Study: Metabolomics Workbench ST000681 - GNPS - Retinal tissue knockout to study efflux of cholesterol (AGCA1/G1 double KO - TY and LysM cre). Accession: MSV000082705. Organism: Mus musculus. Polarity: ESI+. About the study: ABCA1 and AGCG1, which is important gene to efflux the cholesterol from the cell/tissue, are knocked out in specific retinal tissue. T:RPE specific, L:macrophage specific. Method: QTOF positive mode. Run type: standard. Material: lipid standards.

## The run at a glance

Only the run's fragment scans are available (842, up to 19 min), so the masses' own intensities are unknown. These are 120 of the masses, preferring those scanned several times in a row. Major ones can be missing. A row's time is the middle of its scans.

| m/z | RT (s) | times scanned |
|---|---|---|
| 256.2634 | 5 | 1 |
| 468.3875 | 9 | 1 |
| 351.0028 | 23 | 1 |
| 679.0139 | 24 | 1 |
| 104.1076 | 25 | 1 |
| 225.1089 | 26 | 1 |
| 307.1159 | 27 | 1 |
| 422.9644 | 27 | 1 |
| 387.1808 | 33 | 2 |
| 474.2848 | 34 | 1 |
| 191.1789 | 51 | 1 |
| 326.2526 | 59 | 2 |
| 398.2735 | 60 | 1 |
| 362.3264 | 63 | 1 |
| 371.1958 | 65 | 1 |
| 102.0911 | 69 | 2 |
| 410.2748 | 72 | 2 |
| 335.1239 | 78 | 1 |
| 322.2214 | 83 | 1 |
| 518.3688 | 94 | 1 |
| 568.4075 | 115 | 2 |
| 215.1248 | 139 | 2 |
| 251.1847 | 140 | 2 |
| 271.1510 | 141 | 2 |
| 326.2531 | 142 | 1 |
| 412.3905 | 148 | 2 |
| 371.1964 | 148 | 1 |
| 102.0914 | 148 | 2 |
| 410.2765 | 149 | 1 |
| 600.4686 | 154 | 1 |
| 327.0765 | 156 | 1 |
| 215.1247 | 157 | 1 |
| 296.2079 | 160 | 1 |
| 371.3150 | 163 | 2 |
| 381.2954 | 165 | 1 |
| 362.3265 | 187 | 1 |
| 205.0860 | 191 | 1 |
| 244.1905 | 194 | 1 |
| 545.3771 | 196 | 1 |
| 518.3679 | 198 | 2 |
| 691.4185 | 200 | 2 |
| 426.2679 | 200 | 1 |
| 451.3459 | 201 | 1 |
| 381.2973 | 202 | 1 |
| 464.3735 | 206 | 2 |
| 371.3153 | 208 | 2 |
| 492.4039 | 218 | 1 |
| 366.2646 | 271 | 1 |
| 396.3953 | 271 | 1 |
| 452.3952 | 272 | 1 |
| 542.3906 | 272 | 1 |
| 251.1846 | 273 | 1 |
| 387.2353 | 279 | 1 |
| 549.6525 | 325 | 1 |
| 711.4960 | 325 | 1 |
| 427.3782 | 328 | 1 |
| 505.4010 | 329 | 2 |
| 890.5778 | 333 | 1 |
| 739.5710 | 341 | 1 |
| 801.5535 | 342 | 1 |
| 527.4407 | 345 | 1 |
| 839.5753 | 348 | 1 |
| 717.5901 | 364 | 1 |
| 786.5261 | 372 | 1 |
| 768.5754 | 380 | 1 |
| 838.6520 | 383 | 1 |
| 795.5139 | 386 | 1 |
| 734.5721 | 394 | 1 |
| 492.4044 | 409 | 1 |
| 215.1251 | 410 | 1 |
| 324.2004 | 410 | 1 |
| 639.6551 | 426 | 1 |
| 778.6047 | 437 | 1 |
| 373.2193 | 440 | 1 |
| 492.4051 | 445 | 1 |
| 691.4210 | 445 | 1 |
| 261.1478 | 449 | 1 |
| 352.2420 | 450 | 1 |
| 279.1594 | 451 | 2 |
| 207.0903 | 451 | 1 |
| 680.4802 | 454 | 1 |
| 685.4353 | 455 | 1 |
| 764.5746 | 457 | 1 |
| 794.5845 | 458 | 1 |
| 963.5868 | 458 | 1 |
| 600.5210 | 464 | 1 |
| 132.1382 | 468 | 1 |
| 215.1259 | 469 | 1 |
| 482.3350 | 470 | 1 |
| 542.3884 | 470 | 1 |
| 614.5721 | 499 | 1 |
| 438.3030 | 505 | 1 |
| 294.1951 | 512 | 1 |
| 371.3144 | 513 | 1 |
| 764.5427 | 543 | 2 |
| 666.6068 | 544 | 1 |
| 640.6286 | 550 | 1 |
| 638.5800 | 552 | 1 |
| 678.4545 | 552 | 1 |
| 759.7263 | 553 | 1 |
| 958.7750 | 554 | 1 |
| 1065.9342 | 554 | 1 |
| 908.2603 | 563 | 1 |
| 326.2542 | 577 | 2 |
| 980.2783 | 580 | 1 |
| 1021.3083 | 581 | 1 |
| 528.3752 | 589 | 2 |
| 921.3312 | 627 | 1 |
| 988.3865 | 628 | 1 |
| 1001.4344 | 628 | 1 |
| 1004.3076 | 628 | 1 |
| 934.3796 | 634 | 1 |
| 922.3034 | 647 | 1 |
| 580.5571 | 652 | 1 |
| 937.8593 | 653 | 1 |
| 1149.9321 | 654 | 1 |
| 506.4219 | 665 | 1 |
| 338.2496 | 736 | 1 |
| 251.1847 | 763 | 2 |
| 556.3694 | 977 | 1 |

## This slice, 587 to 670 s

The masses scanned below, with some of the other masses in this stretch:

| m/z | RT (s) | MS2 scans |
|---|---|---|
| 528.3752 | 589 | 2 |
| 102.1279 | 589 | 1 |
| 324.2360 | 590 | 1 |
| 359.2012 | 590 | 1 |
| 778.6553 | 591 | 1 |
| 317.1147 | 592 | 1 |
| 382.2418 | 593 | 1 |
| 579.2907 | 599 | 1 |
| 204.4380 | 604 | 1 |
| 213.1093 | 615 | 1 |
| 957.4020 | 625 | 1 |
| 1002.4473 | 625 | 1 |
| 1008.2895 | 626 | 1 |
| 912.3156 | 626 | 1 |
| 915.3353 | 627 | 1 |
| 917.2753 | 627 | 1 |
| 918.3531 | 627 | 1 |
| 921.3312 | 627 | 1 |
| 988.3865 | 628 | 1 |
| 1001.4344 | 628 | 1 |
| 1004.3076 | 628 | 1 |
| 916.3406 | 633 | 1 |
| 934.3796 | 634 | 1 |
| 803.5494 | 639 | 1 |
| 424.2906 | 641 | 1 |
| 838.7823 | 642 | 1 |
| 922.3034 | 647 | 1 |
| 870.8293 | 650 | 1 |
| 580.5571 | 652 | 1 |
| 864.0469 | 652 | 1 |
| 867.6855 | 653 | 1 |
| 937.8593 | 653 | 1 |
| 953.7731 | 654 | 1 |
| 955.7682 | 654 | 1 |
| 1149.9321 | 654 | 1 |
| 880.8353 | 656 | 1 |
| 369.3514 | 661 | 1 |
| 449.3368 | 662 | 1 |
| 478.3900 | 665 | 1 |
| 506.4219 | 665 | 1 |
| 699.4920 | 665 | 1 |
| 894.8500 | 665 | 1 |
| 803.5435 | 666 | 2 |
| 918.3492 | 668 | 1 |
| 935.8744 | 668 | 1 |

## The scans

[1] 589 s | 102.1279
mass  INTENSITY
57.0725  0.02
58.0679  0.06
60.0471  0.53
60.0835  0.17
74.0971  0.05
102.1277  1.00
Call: Best ion formula, uncertain: C6H16N+.

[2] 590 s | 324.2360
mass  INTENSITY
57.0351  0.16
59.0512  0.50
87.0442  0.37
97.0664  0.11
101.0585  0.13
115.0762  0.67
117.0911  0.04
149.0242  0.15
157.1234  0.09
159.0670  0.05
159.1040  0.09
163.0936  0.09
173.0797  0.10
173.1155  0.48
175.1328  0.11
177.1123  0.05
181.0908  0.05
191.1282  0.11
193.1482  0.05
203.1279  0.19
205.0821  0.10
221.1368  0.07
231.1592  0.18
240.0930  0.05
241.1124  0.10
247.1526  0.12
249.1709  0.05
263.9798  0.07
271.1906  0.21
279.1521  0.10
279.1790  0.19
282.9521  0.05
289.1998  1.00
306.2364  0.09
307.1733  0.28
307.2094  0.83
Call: Precursor loses NH3 to 307.2094, H2O + NH3 to 289.1998, C2H7N to 279.1790. Small ions: 87.0442 C4H7O2+.

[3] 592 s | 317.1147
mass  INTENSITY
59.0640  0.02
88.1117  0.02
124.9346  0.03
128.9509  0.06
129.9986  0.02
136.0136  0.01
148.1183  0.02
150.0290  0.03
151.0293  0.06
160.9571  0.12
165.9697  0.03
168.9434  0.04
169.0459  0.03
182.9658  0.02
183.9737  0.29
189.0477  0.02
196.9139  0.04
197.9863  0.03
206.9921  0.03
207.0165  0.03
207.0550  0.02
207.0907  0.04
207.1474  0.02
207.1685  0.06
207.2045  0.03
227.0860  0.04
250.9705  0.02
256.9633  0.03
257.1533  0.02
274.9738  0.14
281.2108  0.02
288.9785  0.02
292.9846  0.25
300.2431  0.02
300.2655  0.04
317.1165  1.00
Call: Small ions: 88.1117 C5H14N+.

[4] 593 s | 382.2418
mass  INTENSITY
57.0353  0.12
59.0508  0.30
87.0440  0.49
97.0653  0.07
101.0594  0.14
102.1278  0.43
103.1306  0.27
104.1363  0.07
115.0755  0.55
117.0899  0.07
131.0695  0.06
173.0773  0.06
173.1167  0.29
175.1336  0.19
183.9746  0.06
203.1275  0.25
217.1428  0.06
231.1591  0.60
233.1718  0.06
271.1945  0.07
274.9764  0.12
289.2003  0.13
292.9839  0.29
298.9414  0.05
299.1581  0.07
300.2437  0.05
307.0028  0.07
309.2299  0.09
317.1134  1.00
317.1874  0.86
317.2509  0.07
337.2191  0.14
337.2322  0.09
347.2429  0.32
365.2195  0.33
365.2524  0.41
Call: Precursor loses CH3NO to 337.2191. Small ions: 115.0755 C6H11O2+, 102.1278 C6H16N+, 97.0653 C6H9O+, 87.0440 C4H7O2+.

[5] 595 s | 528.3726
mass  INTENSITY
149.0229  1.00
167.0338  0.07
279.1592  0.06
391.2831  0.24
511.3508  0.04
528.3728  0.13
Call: Ranked ion formulas (unconfirmed): C29H54NO5S+, score 0.27.

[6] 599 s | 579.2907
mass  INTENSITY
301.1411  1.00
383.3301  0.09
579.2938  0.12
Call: Best ion formula, uncertain: C32H44NaO8+.
Assigned peaks: 301.1411 C16H22NaO4+; 579.2938 precursor

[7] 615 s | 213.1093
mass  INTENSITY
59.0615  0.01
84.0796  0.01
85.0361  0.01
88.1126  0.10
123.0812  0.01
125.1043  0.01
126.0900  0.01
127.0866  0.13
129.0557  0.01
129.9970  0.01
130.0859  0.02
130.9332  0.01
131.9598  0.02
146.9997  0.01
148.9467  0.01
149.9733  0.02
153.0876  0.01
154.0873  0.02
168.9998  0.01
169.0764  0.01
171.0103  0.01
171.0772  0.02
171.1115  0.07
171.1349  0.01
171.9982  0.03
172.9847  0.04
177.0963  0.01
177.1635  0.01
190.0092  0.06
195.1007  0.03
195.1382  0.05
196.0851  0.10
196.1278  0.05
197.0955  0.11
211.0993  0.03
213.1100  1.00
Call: Unassigned.

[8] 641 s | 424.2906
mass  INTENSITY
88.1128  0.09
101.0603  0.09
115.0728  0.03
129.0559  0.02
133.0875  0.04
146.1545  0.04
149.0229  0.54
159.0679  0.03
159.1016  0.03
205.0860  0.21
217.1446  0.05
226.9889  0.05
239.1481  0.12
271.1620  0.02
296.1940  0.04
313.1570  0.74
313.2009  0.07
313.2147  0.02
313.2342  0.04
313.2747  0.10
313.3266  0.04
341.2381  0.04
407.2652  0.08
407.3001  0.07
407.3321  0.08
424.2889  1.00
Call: Precursor loses NH3 to 407.2652. Small ions: 101.0603 C5H9O2+, 88.1128 C5H14N+.

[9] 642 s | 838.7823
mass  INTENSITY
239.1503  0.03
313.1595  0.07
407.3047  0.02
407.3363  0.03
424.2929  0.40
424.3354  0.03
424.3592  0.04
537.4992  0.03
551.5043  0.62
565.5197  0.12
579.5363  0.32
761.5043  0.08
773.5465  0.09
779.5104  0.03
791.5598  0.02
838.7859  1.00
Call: triacylglycerol; TG 49:0; C52H100O6; [M+NH4]+. Sum composition; the individual chains are not resolved.
Assigned peaks: 407.3363 C22H47O6+; 424.3592 C29H46NO+; 551.5043 C35H67O4+; 565.5197 C36H69O4+; 579.5363 C37H71O4+; 838.7859 precursor

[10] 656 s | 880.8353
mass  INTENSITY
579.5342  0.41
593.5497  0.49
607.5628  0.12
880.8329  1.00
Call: C55H110NO6+; most likely C55H106O6 as [M+NH4]+. No structure assigned. Likely class: Glycerolipids.
Assigned peaks: 579.5342 C37H71O4+; 593.5497 C38H73O4+; 607.5628 C39H75O4+; 880.8329 precursor

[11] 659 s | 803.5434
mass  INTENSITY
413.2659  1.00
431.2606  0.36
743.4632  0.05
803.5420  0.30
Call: The ion is C48H76NaO8+. Likely class: Steroids and steroid derivatives.
Assigned peaks: 431.2606 C20H40NaO8+; 803.5420 precursor

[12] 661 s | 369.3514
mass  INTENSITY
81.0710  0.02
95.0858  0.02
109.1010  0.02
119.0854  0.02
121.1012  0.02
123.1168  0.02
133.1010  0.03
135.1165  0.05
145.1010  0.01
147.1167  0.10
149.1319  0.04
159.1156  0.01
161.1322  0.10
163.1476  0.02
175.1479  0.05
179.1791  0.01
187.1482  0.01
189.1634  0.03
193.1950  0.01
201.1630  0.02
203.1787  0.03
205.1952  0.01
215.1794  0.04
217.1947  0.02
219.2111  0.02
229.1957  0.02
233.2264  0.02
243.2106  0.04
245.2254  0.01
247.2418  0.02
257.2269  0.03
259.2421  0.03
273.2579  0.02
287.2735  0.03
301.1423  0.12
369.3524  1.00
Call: The ion is C27H45+.
Structure candidates, most likely first: Cholesterol, CC(C)CCCC(C)C1CCC2C3CC=C4CC(O)CCC4(C)C3CCC12C as [M+H-H2O]+, p=0.17; 5-beta-cholestan-3-beta,6-beta-diol, CC(C)CCCC(C)C1CCC2C3CC(O)C4CC(O)CCC4(C)C3CCC12C as [M+H-2H2O]+, p=0.12; CCCCCCC(C)C1CCC2C3CC=C4CC(O)CCC4(C)C3CCC12C as [M+H-H2O]+, p=0.09; 5beta-cholestane-3alpha,7alpha-diol, CC(C)CCCC(C)C1CCC2C3C(O)CC4CC(O)CCC4(C)C3CCC12C as [M+H-2H2O]+, p=0.04; something else, p=0.58
Assigned peaks: 95.0858 C7H11+; 109.1010 C8H13+; 119.0854 C9H11+; 121.1012 C9H13+; 123.1168 C9H15+; 133.1010 C10H13+; 135.1165 C10H15+; 145.1010 C11H13+; 147.1167 C11H15+; 149.1319 C11H17+; 161.1322 C12H17+; 163.1476 C12H19+; 175.1479 C13H19+; 179.1791 C13H23+; 187.1482 C14H19+; 189.1634 C14H21+; 193.1950 C14H25+; 201.1630 C15H21+; 203.1787 C15H23+; 205.1952 C15H25+; 215.1794 C16H23+; 217.1947 C16H25+; 219.2111 C16H27+; 229.1957 C17H25+; 233.2264 C17H29+; 243.2106 C18H27+; 245.2254 C18H29+; 247.2418 C18H31+; 257.2269 C19H29+; 259.2421 C19H31+; 273.2579 C20H33+ (loss of C7H12); 287.2735 C21H35+ (loss of C6H10); 369.3524 precursor

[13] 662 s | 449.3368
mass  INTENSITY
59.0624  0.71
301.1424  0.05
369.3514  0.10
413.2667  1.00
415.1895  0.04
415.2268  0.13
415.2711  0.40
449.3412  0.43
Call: Best ion formula, uncertain: C29H46NaO2+. May be an in-source fragment. Some main peaks are unassigned, so the spectrum may be mixed.

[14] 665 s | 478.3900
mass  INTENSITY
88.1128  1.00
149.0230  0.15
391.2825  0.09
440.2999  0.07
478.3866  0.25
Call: Best ion formula, uncertain: C29H52NO4+. May be an in-source fragment.
Assigned peaks: 88.1128 C5H14N+; 149.0230 C8H5O3+; 391.2825 C24H39O4+ (loss of C5H13N); 478.3866 precursor

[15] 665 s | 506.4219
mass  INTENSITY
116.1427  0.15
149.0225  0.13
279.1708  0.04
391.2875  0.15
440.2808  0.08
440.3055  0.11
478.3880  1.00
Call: Ranked ion formulas (unconfirmed): C31H56NO4+, score 0.56. Under C31H56NO4+: fragments: 478.3880 C29H52NO4+, 149.0225 C8H5O3+, 116.1427 C7H18N+.

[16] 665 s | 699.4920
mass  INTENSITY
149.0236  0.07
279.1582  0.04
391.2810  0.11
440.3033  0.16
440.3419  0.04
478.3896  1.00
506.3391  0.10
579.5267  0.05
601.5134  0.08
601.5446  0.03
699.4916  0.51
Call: Tentatively the lipid PA 34:0 (C37H73O8P, [M+Na]+). Another ion of the same compound would help confirm this.
Assigned peaks: 149.0236 C8H5O3+; 279.1582 C16H23O4+; 391.2810 C22H40NaO4+; 601.5134 C37H70NaO4+ (loss of H3PO4); 699.4916 precursor

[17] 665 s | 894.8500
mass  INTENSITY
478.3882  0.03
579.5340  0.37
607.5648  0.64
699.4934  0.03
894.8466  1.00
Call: Level 3: TG 53:0 | C56H108O6 | [M+NH4]+. Sum composition; the individual chains are not resolved.
Assigned peaks: 478.3882 C29H52NO4+; 579.5340 C37H71O4+; 607.5648 C39H75O4+; 894.8466 precursor

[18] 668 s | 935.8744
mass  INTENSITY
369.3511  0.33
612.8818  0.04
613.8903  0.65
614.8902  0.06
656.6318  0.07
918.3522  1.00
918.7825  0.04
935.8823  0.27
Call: The ion is C58H115N2O6+. Another ion of the same compound would help confirm this. Some main peaks are unassigned, so the spectrum may be mixed.

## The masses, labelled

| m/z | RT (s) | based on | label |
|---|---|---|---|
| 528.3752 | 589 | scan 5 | unknown |
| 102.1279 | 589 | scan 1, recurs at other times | tentatively C6H16N+ (perhaps background, or a peak's tail) |
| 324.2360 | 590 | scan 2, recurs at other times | unknown (perhaps background, or a peak's tail) |
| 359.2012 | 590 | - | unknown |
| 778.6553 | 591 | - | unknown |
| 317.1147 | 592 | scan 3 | unknown |
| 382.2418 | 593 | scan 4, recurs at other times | unknown (perhaps background, or a peak's tail) |
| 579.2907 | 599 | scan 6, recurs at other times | tentatively C32H44NaO8+ (perhaps background, or a peak's tail) |
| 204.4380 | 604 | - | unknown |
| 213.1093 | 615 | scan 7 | unknown |
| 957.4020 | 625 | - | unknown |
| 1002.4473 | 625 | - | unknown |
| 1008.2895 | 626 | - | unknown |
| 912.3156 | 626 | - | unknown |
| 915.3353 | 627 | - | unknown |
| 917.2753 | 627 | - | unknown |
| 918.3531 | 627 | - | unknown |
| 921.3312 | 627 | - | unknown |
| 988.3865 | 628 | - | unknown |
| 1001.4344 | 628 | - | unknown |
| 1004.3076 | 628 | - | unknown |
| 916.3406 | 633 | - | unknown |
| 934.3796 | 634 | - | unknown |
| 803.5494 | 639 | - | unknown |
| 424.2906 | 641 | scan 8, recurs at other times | unknown (perhaps background, or a peak's tail) |
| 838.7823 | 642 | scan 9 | TG 49:0, C52H100O6 [M+NH4]+ |
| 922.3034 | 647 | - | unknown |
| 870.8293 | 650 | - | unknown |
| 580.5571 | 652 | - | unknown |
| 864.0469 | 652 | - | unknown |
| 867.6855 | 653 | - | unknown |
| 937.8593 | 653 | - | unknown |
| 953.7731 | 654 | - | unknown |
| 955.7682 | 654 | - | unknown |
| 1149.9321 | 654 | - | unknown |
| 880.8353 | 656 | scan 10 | probably C55H106O6 [M+NH4]+ |
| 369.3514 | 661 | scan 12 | C27H45+ |
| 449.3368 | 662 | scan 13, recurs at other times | tentatively C29H46NaO2+ (the spectrum may be mixed) (perhaps background, or a peak's tail) |
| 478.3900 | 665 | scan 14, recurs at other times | tentatively C29H52NO4+ (perhaps background, or a peak's tail) |
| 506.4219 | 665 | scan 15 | unknown |
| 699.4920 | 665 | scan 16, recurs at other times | tentatively PA 34:0, C37H73O8P [M+Na]+ (perhaps background, or a peak's tail) |
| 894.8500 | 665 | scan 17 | TG 53:0, C56H108O6 [M+NH4]+ |
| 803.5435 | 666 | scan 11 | C48H76NaO8+ |
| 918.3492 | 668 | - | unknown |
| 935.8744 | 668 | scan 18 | probably C58H115N2O6+ (the spectrum may be mixed) |